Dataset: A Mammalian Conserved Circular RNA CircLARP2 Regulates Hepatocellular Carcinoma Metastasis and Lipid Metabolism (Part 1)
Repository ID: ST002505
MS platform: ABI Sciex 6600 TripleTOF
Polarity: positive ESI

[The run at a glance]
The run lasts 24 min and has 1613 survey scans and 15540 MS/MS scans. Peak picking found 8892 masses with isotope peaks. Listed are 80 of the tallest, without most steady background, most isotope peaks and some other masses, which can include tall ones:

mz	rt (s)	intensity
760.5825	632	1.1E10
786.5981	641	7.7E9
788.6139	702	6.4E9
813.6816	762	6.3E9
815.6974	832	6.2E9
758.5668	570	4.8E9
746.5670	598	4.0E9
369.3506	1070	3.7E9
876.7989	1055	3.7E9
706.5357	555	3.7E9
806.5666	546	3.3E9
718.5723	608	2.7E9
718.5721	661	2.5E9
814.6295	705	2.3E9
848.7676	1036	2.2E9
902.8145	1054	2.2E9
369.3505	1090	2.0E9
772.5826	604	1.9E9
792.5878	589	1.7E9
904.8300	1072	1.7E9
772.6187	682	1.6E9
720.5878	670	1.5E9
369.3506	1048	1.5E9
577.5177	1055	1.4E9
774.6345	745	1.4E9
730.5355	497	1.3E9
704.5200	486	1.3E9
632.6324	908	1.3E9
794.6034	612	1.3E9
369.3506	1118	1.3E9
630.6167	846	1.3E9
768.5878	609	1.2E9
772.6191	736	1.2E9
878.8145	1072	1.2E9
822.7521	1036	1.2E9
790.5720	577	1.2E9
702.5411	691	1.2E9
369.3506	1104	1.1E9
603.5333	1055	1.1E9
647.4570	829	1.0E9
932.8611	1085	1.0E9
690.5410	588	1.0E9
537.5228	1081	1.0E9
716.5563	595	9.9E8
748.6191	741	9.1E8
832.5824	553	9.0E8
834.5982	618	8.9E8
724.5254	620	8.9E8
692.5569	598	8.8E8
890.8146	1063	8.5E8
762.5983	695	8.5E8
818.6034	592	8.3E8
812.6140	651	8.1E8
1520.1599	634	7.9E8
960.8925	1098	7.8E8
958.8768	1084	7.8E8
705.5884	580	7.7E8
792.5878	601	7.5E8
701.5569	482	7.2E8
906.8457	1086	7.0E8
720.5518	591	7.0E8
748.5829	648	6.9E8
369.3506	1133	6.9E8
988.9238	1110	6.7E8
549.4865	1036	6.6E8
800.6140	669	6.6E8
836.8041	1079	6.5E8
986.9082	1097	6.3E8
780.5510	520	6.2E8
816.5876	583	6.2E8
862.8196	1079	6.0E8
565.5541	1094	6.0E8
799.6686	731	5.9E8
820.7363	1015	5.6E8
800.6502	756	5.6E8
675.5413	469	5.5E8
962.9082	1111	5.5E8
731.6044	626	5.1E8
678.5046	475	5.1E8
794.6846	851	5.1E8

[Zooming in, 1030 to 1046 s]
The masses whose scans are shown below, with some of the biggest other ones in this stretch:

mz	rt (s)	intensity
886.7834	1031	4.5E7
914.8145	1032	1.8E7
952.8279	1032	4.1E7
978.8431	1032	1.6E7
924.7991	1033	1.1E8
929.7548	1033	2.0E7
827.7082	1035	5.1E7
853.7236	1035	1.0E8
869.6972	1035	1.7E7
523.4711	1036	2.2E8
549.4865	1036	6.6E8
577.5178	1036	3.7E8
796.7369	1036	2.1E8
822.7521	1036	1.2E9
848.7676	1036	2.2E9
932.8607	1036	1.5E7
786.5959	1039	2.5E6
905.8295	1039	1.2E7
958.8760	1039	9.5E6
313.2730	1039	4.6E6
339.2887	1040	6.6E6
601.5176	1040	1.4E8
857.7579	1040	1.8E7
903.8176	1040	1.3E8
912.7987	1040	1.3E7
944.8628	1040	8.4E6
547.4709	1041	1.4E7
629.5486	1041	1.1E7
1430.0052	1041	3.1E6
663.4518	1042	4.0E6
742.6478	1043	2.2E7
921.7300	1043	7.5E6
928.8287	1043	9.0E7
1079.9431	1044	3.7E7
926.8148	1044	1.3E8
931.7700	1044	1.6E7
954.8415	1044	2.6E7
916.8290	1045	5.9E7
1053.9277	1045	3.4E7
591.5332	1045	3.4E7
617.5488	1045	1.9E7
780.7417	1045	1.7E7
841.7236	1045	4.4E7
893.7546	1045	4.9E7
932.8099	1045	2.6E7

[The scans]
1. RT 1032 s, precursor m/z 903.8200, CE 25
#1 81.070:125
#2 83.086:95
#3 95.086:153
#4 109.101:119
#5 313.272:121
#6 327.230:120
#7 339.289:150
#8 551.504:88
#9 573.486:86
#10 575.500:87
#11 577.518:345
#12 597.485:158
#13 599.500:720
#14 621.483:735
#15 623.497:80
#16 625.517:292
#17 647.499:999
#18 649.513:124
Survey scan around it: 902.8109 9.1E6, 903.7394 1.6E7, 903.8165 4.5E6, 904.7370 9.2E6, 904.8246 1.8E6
Ion formula C57H108NO6+; adduct and structure open. What was isolated is the M+1 isotope of that ion. The spectrum may be mixed.

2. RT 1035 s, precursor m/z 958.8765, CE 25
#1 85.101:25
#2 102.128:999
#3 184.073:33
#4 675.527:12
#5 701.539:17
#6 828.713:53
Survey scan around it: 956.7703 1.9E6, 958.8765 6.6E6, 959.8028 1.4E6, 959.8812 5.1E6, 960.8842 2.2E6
Ion formula probably C61H116NO6+. Confidence 0.83.

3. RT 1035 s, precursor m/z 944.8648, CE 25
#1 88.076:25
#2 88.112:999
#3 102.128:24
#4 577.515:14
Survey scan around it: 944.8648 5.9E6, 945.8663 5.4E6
Ion formula probably C60H114NO6+. Confidence 0.82.

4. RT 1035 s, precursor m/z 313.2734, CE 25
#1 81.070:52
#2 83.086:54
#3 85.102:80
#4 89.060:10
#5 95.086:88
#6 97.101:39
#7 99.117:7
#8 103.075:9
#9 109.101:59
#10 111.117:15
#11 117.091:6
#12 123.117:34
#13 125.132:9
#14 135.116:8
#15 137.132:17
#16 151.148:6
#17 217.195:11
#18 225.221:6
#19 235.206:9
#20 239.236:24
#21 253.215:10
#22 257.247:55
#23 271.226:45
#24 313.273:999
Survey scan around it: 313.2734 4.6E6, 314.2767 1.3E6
Ion formula C19H37O3+; adduct and structure open. May be an in-source fragment. Confidence 1.00.
Peak assignments:
  313.273 C19H37O3+ precursor
  271.226 C16H31O3+ (C3H6 lost)
  257.247 C16H33O2+ (C3H4O lost)
  239.236 C16H31O+ (C3H6O2 lost)
  235.206 C16H27O+
  225.221 C15H29O+ (C4H8O2 lost)
  217.195 C16H25+
  151.148 C11H19+
  137.132 C10H17+
  135.116 C10H15+
  125.132 C9H17+
  123.117 C9H15+
  117.091 C6H13O2+
  111.117 C8H15+
  109.101 C8H13+
  103.075 C5H11O2+
  99.117 C7H15+
  97.101 C7H13+
  95.086 C7H11+
  85.102 C6H13+
  83.086 C6H11+
  81.070 C6H9+

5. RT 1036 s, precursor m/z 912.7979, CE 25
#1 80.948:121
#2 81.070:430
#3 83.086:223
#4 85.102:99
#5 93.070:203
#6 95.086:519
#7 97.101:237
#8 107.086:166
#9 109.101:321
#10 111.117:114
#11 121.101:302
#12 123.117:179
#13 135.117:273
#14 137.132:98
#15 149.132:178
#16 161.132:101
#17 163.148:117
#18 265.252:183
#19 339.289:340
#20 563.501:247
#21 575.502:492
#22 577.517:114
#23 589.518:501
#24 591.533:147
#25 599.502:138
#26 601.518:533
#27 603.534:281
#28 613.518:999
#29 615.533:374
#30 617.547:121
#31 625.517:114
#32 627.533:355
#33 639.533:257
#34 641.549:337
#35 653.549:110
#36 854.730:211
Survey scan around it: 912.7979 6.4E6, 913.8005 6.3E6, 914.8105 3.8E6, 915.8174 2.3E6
Level 3: TG 55:5 | C58H102O6 | [M+NH4]+.
Peak assignments:
  653.549 C43H73O4+
  641.549 C42H73O4+
  639.533 C42H71O4+
  627.533 C41H71O4+
  615.533 C40H71O4+
  613.518 C40H69O4+
  603.534 C39H71O4+
  601.518 C39H69O4+
  599.502 C39H67O4+
  589.518 C38H69O4+
  575.502 C37H67O4+
  339.289 C21H39O3+
  265.252 C18H33O+
  163.148 C12H19+
  161.132 C12H17+
  149.132 C11H17+
  137.132 C10H17+
  135.117 C10H15+
  123.117 C9H15+
  121.101 C9H13+
  111.117 C8H15+
  109.101 C8H13+
  107.086 C8H11+
  97.101 C7H13+
  95.086 C7H11+
  93.070 C7H9+
  85.102 C6H13+
  83.086 C6H11+
  81.070 C6H9+

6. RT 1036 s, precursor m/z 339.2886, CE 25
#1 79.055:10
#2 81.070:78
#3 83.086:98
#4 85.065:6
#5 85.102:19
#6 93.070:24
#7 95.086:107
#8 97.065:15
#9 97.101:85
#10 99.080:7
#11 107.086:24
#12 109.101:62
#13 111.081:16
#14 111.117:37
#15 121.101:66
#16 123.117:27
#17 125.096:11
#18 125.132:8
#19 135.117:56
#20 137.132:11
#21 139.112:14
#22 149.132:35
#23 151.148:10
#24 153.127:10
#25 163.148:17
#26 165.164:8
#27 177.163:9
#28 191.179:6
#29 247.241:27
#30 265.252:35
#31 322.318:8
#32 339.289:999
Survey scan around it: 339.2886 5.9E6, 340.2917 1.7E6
Ion formula C21H39O3+; adduct and structure open. Confidence 1.00.
Peak assignments:
  339.289 C21H39O3+ precursor
  265.252 C18H33O+ (C3H6O2 lost)
  247.241 C18H31+ (C3H8O3 lost)
  191.179 C14H23+
  165.164 C12H21+
  163.148 C12H19+
  153.127 C10H17O+
  151.148 C11H19+
  149.132 C11H17+
  139.112 C9H15O+
  137.132 C10H17+
  135.117 C10H15+
  125.132 C9H17+
  125.096 C8H13O+
  123.117 C9H15+
  121.101 C9H13+
  111.117 C8H15+
  111.081 C7H11O+
  109.101 C8H13+
  107.086 C8H11+
  99.080 C6H11O+
  97.101 C7H13+
  97.065 C6H9O+
  95.086 C7H11+
  93.070 C7H9+
  85.102 C6H13+
  85.065 C5H9O+
  83.086 C6H11+
  81.070 C6H9+
  79.055 C6H7+

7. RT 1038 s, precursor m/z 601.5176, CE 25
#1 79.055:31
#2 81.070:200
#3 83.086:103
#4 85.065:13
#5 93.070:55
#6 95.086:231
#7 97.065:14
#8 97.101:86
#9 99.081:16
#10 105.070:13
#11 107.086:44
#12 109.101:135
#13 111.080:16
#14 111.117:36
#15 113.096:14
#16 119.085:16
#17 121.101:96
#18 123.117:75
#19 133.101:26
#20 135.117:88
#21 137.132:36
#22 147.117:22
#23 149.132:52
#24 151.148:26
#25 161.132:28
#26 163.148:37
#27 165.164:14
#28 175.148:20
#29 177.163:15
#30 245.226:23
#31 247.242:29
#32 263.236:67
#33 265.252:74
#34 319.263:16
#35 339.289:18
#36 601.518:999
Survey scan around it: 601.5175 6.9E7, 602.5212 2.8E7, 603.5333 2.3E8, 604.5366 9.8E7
Ion formula C39H69O4+; adduct and structure open. Confidence 1.00.
Peak assignments:
  601.518 C39H69O4+ precursor
  339.289 C21H39O3+
  319.263 C21H35O2+
  265.252 C18H33O+
  263.236 C18H31O+
  247.242 C18H31+
  245.226 C18H29+
  177.163 C13H21+
  175.148 C13H19+
  165.164 C12H21+
  163.148 C12H19+
  161.132 C12H17+
  151.148 C11H19+
  149.132 C11H17+
  147.117 C11H15+
  137.132 C10H17+
  135.117 C10H15+
  133.101 C10H13+
  123.117 C9H15+
  121.101 C9H13+
  119.085 C9H11+
  113.096 C7H13O+
  111.117 C8H15+
  111.080 C7H11O+
  109.101 C8H13+
  107.086 C8H11+
  105.070 C8H9+
  99.081 C6H11O+
  97.101 C7H13+
  97.065 C6H9O+
  95.086 C7H11+
  93.070 C7H9+
  85.065 C5H9O+
  83.086 C6H11+
  81.070 C6H9+
  79.055 C6H7+

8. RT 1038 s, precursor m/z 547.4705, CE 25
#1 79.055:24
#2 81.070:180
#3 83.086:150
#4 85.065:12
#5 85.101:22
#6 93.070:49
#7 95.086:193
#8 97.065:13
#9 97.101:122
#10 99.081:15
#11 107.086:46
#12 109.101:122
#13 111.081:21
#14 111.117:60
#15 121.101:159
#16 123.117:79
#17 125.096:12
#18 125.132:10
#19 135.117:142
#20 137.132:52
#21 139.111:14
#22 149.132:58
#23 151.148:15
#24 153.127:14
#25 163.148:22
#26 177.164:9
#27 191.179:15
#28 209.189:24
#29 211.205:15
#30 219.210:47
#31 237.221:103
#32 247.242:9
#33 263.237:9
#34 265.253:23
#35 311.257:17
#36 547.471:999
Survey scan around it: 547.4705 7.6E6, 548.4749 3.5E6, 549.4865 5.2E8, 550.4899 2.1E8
Ion formula C35H63O4+; adduct and structure open. Confidence 0.99. Likely class: Glycerolipids.
Peak assignments:
  547.471 C35H63O4+ precursor
  311.257 C19H35O3+
  265.253 C18H33O+
  263.237 C18H31O+
  247.242 C18H31+
  237.221 C16H29O+
  219.210 C16H27+
  211.205 C14H27O+
  191.179 C14H23+
  177.164 C13H21+
  163.148 C12H19+
  153.127 C10H17O+
  151.148 C11H19+
  149.132 C11H17+
  139.111 C9H15O+
  137.132 C10H17+
  135.117 C10H15+
  125.132 C9H17+
  125.096 C8H13O+
  123.117 C9H15+
  121.101 C9H13+
  111.117 C8H15+
  111.081 C7H11O+
  109.101 C8H13+
  107.086 C8H11+
  99.081 C6H11O+
  97.101 C7H13+
  97.065 C6H9O+
  95.086 C7H11+
  93.070 C7H9+
  85.101 C6H13+
  85.065 C5H9O+
  83.086 C6H11+
  81.070 C6H9+
  79.055 C6H7+

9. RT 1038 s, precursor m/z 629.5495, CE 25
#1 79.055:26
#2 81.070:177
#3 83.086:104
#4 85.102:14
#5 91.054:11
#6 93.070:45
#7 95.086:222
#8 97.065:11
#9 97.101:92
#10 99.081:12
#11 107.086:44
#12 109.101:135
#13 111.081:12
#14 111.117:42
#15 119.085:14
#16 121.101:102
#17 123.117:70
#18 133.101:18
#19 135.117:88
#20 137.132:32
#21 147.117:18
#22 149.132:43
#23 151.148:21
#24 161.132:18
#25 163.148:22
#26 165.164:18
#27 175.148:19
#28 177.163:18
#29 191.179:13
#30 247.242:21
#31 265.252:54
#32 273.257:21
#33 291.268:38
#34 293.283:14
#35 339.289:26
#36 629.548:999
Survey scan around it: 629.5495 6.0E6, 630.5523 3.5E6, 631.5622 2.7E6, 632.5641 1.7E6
Ion formula C41H73O4+; adduct and structure open. Confidence 0.99. Likely class: Glycerolipids.
Peak assignments:
  629.548 C41H73O4+ precursor
  339.289 C21H39O3+
  293.283 C20H37O+
  291.268 C20H35O+
  273.257 C20H33+
  265.252 C18H33O+
  247.242 C18H31+
  191.179 C14H23+
  177.163 C13H21+
  175.148 C13H19+
  165.164 C12H21+
  163.148 C12H19+
  161.132 C12H17+
  151.148 C11H19+
  149.132 C11H17+
  147.117 C11H15+
  137.132 C10H17+
  135.117 C10H15+
  133.101 C10H13+
  123.117 C9H15+
  121.101 C9H13+
  119.085 C9H11+
  111.117 C8H15+
  111.081 C7H11O+
  109.101 C8H13+
  107.086 C8H11+
  99.081 C6H11O+
  97.101 C7H13+
  97.065 C6H9O+
  95.086 C7H11+
  93.070 C7H9+
  91.054 C7H7+
  85.102 C6H13+
  83.086 C6H11+
  81.070 C6H9+
  79.055 C6H7+

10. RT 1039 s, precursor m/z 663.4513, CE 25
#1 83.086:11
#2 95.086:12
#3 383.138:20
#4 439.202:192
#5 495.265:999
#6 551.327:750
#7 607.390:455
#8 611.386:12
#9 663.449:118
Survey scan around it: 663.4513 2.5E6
Putatively Tris(2,4-di-tert-butylphenyl)phosphate (C42H63O4P, [M+H]+): CC(C)(C)c1ccc(OP(=O)(Oc2ccc(C(C)(C)C)cc2C(C)(C)C)Oc2ccc(C(C)(C)C)cc2C(C)(C)C)c(C(C)(C)C)c1.
Peak assignments:
  663.449 C42H64O4P+ precursor
  607.390 C38H56O4P+ (C4H8 lost)
  551.327 C34H48O4P+
  495.265 C30H40O4P+
  439.202 C26H32O4P+

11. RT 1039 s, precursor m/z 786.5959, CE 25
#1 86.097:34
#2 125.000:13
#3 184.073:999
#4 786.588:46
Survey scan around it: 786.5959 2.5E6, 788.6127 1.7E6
Ion formula C44H85NO8P+; adduct and structure open. Confidence 1.00.
Peak assignments:
  184.073 C5H15NO4P+

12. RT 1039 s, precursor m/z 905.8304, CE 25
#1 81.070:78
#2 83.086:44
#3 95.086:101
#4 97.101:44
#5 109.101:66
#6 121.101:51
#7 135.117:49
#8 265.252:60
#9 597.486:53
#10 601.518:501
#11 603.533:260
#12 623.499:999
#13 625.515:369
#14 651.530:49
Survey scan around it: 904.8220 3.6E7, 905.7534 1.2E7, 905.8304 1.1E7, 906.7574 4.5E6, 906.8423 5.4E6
By mass alone: 121.101 C9H13+, 109.101 C8H13+, 95.086 C7H11+, 81.070 C6H9+. No formula scored well. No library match. The spectrum may be mixed.

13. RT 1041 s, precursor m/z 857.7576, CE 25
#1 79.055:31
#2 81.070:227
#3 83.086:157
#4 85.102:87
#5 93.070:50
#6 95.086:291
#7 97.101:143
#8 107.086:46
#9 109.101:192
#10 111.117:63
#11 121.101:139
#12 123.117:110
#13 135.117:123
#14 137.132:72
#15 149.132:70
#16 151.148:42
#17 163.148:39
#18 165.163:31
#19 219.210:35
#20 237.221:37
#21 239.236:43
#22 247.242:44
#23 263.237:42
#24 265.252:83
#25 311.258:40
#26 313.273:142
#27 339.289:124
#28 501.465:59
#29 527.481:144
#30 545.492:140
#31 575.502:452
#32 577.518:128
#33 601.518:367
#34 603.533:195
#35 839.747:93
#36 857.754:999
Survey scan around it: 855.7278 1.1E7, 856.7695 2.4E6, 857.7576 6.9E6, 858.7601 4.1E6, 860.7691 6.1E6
By mass alone: 165.163 C12H21+, 163.148 C12H19+, 151.148 C11H19+, 149.132 C11H17+, 137.132 C10H17+, 135.117 C10H15+, 123.117 C9H15+, 121.101 C9H13+, 111.117 C8H15+, 109.101 C8H13+, 107.086 C8H11+, 97.101 C7H13+, 95.086 C7H11+, 93.070 C7H9+, 85.102 C6H13+, 83.086 C6H11+, 81.070 C6H9+, 79.055 C6H7+. No formula scored well. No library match.

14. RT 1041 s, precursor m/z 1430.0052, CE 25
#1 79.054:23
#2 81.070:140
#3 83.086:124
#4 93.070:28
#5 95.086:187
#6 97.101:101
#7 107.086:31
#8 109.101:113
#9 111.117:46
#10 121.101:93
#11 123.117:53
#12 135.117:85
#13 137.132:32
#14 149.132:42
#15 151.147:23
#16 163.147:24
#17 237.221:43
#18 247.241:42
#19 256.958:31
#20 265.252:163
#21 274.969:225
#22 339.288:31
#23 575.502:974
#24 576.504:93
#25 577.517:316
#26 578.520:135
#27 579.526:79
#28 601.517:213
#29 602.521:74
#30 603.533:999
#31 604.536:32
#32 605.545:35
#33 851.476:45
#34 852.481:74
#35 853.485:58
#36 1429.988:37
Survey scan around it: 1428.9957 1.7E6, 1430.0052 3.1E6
Ion formula C79H147O17P2+; adduct and structure open. Much of the strong signal is not assigned to this ion.

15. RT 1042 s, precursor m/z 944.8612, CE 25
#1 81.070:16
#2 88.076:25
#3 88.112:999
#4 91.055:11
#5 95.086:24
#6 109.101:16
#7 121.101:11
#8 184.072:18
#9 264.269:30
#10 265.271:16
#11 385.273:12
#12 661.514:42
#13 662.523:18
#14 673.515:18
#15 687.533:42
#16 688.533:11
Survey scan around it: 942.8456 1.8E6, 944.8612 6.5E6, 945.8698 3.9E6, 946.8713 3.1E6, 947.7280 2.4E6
Ion formula probably C60H114NO6+. Confidence 0.85. Likely class: Glycerolipids.

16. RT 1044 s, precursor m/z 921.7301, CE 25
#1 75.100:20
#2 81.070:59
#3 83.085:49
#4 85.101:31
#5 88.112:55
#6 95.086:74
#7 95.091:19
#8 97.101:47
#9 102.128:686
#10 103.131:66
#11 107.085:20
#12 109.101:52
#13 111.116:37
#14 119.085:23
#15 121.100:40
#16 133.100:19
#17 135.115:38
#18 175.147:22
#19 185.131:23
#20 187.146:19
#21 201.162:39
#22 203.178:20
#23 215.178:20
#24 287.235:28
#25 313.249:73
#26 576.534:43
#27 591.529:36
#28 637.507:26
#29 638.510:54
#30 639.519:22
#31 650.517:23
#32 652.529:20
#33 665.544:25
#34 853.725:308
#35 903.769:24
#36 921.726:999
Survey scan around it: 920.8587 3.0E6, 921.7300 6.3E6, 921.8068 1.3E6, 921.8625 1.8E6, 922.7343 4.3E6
Ion formula probably C57H102KO6+. This ion alone may not settle the call.

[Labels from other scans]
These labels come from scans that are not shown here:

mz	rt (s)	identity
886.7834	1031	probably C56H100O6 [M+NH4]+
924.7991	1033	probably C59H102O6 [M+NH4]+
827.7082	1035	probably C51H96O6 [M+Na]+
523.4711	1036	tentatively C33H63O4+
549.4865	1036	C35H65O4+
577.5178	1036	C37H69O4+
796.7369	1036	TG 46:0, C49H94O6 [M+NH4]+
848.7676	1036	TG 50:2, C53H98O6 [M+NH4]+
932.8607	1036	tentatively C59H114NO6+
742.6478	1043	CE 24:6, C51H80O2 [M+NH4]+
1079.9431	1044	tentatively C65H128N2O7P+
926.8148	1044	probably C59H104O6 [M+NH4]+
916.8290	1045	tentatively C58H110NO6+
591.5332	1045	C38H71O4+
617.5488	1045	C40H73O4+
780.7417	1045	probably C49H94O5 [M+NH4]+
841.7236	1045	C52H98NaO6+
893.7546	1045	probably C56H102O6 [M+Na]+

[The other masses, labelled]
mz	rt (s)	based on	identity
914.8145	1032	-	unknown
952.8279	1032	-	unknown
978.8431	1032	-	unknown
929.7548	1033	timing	probably [M+Na]+ of the molecule that gives 924.7991 (C59H102O6)
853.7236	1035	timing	probably [M+Na]+ of the molecule that gives 848.7676 (TG 50:2)
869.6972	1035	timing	probably [M+K]+ of the molecule that gives 848.7676 (TG 50:2)
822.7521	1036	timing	probably [M+NH4]+ of the molecule that gives 827.7082 (C51H96O6)
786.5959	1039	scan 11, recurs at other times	C44H85NO8P+ (perhaps background, or a peak's tail)
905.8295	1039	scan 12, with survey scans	probably an isotope peak of 902.8123
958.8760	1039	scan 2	tentatively C61H116NO6+
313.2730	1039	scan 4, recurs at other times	C19H37O3+ (perhaps background, or a peak's tail)
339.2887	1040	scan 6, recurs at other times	C21H39O3+ (perhaps background, or a peak's tail)
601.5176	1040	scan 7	C39H69O4+
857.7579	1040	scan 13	unknown
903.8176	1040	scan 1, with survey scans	probably an isotope peak of 902.8123
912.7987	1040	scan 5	TG 55:5, C58H102O6 [M+NH4]+
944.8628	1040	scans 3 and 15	tentatively C60H114NO6+
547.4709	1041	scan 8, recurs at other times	C35H63O4+ (perhaps background, or a peak's tail)
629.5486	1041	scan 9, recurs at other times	C41H73O4+ (perhaps background, or a peak's tail)
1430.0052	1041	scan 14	probably C79H147O17P2+ (the spectrum may be mixed)
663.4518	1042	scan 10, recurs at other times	putatively Tris(2,4-di-tert-butylphenyl)phosphate, C42H63O4P [M+H]+, usually a lab contaminant (perhaps background, or a peak's tail)
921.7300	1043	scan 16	tentatively C57H102KO6+
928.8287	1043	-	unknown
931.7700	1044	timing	probably [M+Na]+ of the molecule that gives 926.8148 (C59H104O6)
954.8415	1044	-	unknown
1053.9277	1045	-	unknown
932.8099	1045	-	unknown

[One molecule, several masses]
- At 1033 s, 2 masses probably come from one molecule, C59H102O6: 924.7991 [M+NH4]+ and 929.7548 [M+Na]+.
- At 1035 s, 2 masses probably come from one molecule, C51H96O6: 827.7082 [M+Na]+ and 822.7521 [M+NH4]+.
- At 1036 s, 3 masses probably come from one molecule, TG 50:2 (C53H98O6): 848.7676 [M+NH4]+, 853.7236 [M+Na]+ and 869.6972 [M+K]+.
- At 1044 s, 2 masses probably come from one molecule, C59H104O6: 926.8148 [M+NH4]+ and 931.7700 [M+Na]+.